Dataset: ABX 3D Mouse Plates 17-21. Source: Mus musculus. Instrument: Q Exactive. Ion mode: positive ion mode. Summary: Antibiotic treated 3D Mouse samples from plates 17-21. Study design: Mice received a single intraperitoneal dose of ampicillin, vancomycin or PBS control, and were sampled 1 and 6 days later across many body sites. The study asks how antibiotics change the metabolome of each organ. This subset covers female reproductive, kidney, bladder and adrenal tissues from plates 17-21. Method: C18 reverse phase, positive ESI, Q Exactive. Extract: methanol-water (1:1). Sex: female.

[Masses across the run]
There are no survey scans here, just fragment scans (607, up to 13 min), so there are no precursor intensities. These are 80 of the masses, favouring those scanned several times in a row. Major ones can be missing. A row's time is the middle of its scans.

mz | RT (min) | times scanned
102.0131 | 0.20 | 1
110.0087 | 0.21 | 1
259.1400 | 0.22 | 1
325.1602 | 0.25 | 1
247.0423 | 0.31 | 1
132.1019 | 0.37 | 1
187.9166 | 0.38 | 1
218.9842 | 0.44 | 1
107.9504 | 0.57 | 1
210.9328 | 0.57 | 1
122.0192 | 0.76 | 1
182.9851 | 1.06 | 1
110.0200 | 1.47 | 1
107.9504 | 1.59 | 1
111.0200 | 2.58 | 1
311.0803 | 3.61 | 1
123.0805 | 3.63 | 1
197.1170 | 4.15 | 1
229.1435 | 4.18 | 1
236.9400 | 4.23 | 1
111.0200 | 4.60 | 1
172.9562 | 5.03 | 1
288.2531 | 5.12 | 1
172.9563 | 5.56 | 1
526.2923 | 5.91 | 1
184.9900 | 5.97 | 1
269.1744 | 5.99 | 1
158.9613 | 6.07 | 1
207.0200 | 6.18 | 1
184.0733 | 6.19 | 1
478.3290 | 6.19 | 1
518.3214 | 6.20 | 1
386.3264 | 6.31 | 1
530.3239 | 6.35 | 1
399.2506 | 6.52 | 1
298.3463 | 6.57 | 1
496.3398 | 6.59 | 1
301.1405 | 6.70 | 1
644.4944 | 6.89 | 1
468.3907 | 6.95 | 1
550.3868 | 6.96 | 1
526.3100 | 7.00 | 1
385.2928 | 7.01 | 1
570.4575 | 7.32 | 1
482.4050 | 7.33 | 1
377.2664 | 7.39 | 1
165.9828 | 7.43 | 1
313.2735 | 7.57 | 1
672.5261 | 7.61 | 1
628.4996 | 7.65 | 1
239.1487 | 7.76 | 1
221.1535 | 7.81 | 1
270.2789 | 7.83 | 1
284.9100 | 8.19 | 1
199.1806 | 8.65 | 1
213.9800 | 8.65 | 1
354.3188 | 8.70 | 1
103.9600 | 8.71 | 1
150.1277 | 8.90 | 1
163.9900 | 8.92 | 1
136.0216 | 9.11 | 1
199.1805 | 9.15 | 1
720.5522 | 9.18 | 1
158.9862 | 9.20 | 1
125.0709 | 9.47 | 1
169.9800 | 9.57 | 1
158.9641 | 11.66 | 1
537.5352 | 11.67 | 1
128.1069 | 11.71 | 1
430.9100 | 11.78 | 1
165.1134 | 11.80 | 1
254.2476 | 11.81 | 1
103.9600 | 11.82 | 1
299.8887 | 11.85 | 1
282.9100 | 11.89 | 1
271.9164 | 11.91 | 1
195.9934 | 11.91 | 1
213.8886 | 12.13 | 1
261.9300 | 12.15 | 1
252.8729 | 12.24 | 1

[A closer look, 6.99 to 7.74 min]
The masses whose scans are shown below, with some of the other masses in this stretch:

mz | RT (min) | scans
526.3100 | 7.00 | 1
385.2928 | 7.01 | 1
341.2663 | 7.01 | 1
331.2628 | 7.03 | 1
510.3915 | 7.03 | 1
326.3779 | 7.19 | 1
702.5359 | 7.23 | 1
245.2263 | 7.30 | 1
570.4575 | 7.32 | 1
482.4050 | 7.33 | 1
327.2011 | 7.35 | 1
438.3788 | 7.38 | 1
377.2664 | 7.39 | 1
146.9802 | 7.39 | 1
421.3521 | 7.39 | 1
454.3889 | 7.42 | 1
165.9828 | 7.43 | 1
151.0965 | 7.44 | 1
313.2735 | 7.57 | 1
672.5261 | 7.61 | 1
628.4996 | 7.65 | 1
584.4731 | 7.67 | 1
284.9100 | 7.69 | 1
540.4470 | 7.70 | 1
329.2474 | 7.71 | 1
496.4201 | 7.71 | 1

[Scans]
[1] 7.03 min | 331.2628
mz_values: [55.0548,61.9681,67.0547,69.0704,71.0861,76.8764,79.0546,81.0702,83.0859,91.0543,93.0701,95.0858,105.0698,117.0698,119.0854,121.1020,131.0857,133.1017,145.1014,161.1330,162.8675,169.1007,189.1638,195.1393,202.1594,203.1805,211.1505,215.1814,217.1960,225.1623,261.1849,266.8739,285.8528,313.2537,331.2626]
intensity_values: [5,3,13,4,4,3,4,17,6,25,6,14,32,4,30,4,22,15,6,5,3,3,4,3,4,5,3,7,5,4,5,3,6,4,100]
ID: The ion is C22H35O2+. (p = 1.00).
Assigned peaks: 331.2626 precursor; 261.1849 C17H25O2+ (loss of C5H10); 189.1638 C14H21+ (loss of C8H14O2); 169.1007 C13H13+; 161.1330 C12H17+ (loss of C10H18O2); 145.1014 C11H13+ (loss of C11H22O2); 133.1017 C10H13+ (loss of C12H22O2); 131.0857 C10H11+; 121.1020 C9H13+; 119.0854 C9H11+; 117.0698 C9H9+; 105.0698 C8H9+; 95.0858 C7H11+; 93.0701 C7H9+; 91.0543 C7H7+; 83.0859 C6H11+; 81.0702 C6H9+; 79.0546 C6H7+; 71.0861 C5H11+; 69.0704 C5H9+; 67.0547 C5H7+; 55.0548 C4H7+

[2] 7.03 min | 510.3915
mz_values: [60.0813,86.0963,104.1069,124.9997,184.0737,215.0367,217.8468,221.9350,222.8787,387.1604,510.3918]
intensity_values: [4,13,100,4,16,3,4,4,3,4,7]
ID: LPC O-18:0, C26H56NO6P, [M+H]+ (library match). Class: ether lysophosphatidylcholine.
Assigned peaks: 510.3918 precursor; 184.0737 C5H15NO4P+; 124.9997 C2H6O4P+; 104.1069 C5H14NO+; 86.0963 C5H12N+; 60.0813 C3H10N+

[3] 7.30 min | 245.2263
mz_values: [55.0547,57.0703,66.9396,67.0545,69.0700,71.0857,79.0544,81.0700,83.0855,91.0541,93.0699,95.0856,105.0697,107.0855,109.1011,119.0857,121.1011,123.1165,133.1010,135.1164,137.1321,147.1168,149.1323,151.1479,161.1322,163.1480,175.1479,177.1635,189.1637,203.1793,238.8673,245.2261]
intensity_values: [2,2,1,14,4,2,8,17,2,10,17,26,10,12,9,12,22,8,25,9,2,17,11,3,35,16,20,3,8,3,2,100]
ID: The ion is C18H29+. (p = 1.00).
Assigned peaks: 245.2261 precursor; 203.1793 C15H23+ (loss of C3H6); 189.1637 C14H21+ (loss of C4H8); 177.1635 C13H21+ (loss of C5H8); 175.1479 C13H19+ (loss of C5H10); 163.1480 C12H19+ (loss of C6H10); 161.1322 C12H17+ (loss of C6H12); 151.1479 C11H19+ (loss of C7H10); 149.1323 C11H17+ (loss of C7H12); 147.1168 C11H15+ (loss of C7H14); 137.1321 C10H17+ (loss of C8H12); 135.1164 C10H15+ (loss of C8H14); 133.1010 C10H13+ (loss of C8H16); 123.1165 C9H15+ (loss of C9H14); 121.1011 C9H13+ (loss of C9H16); 119.0857 C9H11+ (loss of C9H18); 109.1011 C8H13+ (loss of C10H16); 107.0855 C8H11+ (loss of C10H18); 105.0697 C8H9+ (loss of C10H20); 95.0856 C7H11+ (loss of C11H18); 93.0699 C7H9+ (loss of C11H20); 91.0541 C7H7+ (loss of C11H22); 83.0855 C6H11+ (loss of C12H18); 81.0700 C6H9+ (loss of C12H20); 79.0544 C6H7+ (loss of C12H22); 71.0857 C5H11+ (loss of C13H18); 69.0700 C5H9+ (loss of C13H20); 67.0545 C5H7+ (loss of C13H22); 57.0703 C4H9+ (loss of C14H20); 55.0547 C4H7+ (loss of C14H22)

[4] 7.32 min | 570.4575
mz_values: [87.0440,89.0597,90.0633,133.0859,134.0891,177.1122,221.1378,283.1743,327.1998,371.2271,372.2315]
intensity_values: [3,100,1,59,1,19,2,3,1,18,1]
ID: Ion C29H64NO9+, likely [M+NH4]+ of C29H60O9; structure open. (p = 0.96). Class: Organooxygen compounds.
Structure candidates for C29H60O9 [M+NH4]+, most likely first: CCCCCCCCCCCC(C)OCCOCCOCCOCCOCCOCCOCCOCCO (26%); CCCCCCCCCCCCCOCCOCCOCCOCCOCCOCCOCCOCCO (14%); CCCCCCCCCCC(CC)OCCOCCOCCOCCOCCOCCOCCOCCO (in silico) (4%); CCCCCCC(CCCCCC)OCCOCCOCCOCCOCCOCCOCCOCCO (in silico) (3%); not listed (53%)
Assigned peaks: 371.2271 C16H35O9+ (loss of C13H29N); 177.1122 C8H17O4+; 133.0859 C6H13O3+; 89.0597 C4H9O2+

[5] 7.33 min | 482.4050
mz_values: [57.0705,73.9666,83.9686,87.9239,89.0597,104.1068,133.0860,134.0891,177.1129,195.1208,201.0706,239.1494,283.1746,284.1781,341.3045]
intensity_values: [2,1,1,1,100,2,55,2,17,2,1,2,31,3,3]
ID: Ion C25H56NO7+, likely [M+NH4]+ of C25H52O7; structure open. (p = 0.93). Class: Organooxygen compounds.
Structure candidates for C25H52O7 [M+NH4]+, most likely first: CCCCCCCCCCCCCOCCOCCOCCOCCOCCOCCO (28%); CCCCCCCCCCCC(C)OCCOCCOCCOCCOCCOCCO (in silico) (6%); not listed (66%)
Assigned peaks: 283.1746 C12H27O7+ (loss of C13H29N)

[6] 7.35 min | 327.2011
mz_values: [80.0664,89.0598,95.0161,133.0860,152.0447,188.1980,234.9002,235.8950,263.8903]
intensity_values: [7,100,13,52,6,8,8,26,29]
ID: heptaethylene glycol, OCCOCCOCCOCCOCCOCCOCCO; C14H30O8, [M+H]+. No standard was run. (p = 0.98). Class: Organooxygen compounds.
Structure candidates for C14H30O8 [M+H]+, most likely first: heptaethylene glycol, OCCOCCOCCOCCOCCOCCOCCO (98%); not listed (2%)
Assigned peaks: 133.0860 C6H13O3+ (loss of C8H18O5); 89.0598 C4H9O2+

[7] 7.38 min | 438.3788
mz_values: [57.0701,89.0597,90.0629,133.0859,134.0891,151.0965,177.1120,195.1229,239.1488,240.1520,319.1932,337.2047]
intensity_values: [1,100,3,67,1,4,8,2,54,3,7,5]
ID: Ion C23H52NO6+, likely [M+NH4]+ of C23H48O6; structure open. (p = 0.97). Class: Organooxygen compounds.
Structure candidates for C23H48O6 [M+NH4]+, most likely first: 2-[2-[2-[2-(2-tridecoxyethoxy)ethoxy]ethoxy]ethoxy]ethanol, CCCCCCCCCCCCCOCCOCCOCCOCCOCCO (14%); CCCCCCCCCCCC(C)OCCOCCOCCOCCOCCO (in silico) (9%); CCCCCCCC(CCCCC)OCCOCCOCCOCCOCCO (3%); not listed (74%)
Assigned peaks: 239.1488 C10H23O6+ (loss of C13H29N)

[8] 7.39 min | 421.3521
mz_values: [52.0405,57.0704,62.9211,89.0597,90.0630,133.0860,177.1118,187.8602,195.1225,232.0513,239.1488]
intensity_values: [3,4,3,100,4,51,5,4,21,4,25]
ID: Appears at about the same time as scan 7, and together they fit one molecule, C23H48O6, as [M+NH4]+ there and [M+H]+ here. The ion is then C23H49O6+.
Structure candidates for C23H48O6 [M+H]+, most likely first: 2-[2-[2-[2-(2-tridecoxyethoxy)ethoxy]ethoxy]ethoxy]ethanol, CCCCCCCCCCCCCOCCOCCOCCOCCOCCO (16%); CCCCCCCCCCCC(C)OCCOCCOCCOCCOCCO (in silico) (8%); not listed (76%)
Assigned peaks: 239.1488 C10H23O6+ (loss of C13H26); 195.1225 C8H19O5+

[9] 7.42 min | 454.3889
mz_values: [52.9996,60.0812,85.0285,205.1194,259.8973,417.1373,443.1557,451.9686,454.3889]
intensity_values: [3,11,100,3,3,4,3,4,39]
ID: The ion is C27H52NO4+. (p = 1.00). Class: Fatty Acyls.
Assigned peaks: 454.3889 precursor; 85.0285 C4H5O2+; 60.0812 C3H10N+

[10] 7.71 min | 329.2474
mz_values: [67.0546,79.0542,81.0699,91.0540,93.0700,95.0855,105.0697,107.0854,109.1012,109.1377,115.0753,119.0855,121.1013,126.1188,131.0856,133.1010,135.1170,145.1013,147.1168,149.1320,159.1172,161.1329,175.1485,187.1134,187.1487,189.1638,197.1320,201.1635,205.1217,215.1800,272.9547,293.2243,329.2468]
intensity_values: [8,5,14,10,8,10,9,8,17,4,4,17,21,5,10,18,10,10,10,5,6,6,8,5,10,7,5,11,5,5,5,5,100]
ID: The ion is C22H33O2+. (p = 1.00). Class: Fatty Acyls.
Assigned peaks: 329.2468 precursor; 215.1800 C16H23+ (loss of C6H10O2); 205.1217 C13H17O2+ (loss of C9H16); 201.1635 C15H21+ (loss of C7H12O2); 197.1320 C15H17+ (loss of C7H16O2); 189.1638 C14H21+ (loss of C8H12O2); 187.1487 C14H19+ (loss of C8H14O2); 175.1485 C13H19+ (loss of C9H14O2); 161.1329 C12H17+ (loss of C10H16O2); 159.1172 C12H15+ (loss of C10H18O2); 149.1320 C11H17+ (loss of C11H16O2); 147.1168 C11H15+ (loss of C11H18O2); 145.1013 C11H13+ (loss of C11H20O2); 135.1170 C10H15+ (loss of C12H18O2); 133.1010 C10H13+ (loss of C12H20O2); 131.0856 C10H11+ (loss of C12H22O2); 121.1013 C9H13+; 119.0855 C9H11+; 115.0753 C6H11O2+; 109.1012 C8H13+; 107.0854 C8H11+; 105.0697 C8H9+; 95.0855 C7H11+; 93.0700 C7H9+; 91.0540 C7H7+; 81.0699 C6H9+; 79.0542 C6H7+; 67.0546 C5H7+

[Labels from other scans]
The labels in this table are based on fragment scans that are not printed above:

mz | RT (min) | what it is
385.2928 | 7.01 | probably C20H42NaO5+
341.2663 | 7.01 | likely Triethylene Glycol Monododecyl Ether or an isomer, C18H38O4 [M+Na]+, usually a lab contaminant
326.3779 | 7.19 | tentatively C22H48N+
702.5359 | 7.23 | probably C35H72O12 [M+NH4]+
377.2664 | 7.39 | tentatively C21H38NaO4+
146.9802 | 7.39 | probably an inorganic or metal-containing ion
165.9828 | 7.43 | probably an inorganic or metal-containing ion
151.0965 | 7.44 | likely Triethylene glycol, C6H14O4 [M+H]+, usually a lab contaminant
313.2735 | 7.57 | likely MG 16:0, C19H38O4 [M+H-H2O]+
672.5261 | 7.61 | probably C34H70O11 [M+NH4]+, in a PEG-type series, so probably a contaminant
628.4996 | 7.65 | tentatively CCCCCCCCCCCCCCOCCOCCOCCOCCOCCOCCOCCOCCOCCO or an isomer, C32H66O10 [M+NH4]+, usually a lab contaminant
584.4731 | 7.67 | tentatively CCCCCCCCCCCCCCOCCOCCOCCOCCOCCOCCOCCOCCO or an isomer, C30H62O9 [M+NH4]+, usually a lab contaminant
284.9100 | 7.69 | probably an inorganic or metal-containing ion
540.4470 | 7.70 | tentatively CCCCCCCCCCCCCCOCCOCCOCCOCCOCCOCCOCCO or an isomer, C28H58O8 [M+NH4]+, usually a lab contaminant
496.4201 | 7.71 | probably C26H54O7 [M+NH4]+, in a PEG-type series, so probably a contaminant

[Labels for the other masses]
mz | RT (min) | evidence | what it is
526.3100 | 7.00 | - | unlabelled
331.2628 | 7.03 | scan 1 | C22H35O2+
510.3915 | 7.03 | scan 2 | putatively LPC O-18:0, C26H56NO6P [M+H]+
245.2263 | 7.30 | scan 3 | C18H29+
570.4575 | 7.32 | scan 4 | probably C29H60O9 [M+NH4]+
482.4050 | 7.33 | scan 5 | probably C25H52O7 [M+NH4]+
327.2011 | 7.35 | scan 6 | heptaethylene glycol, C14H30O8 [M+H]+, usually a lab contaminant
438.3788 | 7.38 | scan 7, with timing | probably [M+NH4]+ of the molecule that gives 421.3521 (C23H48O6)
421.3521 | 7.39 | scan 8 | probably C23H48O6 [M+H]+
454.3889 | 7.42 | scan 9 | C27H52NO4+
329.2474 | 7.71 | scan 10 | C22H33O2+

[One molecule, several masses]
- At 7.39 min, 2 masses probably come from one molecule, C23H48O6: 421.3521 [M+H]+ and 438.3788 [M+NH4]+.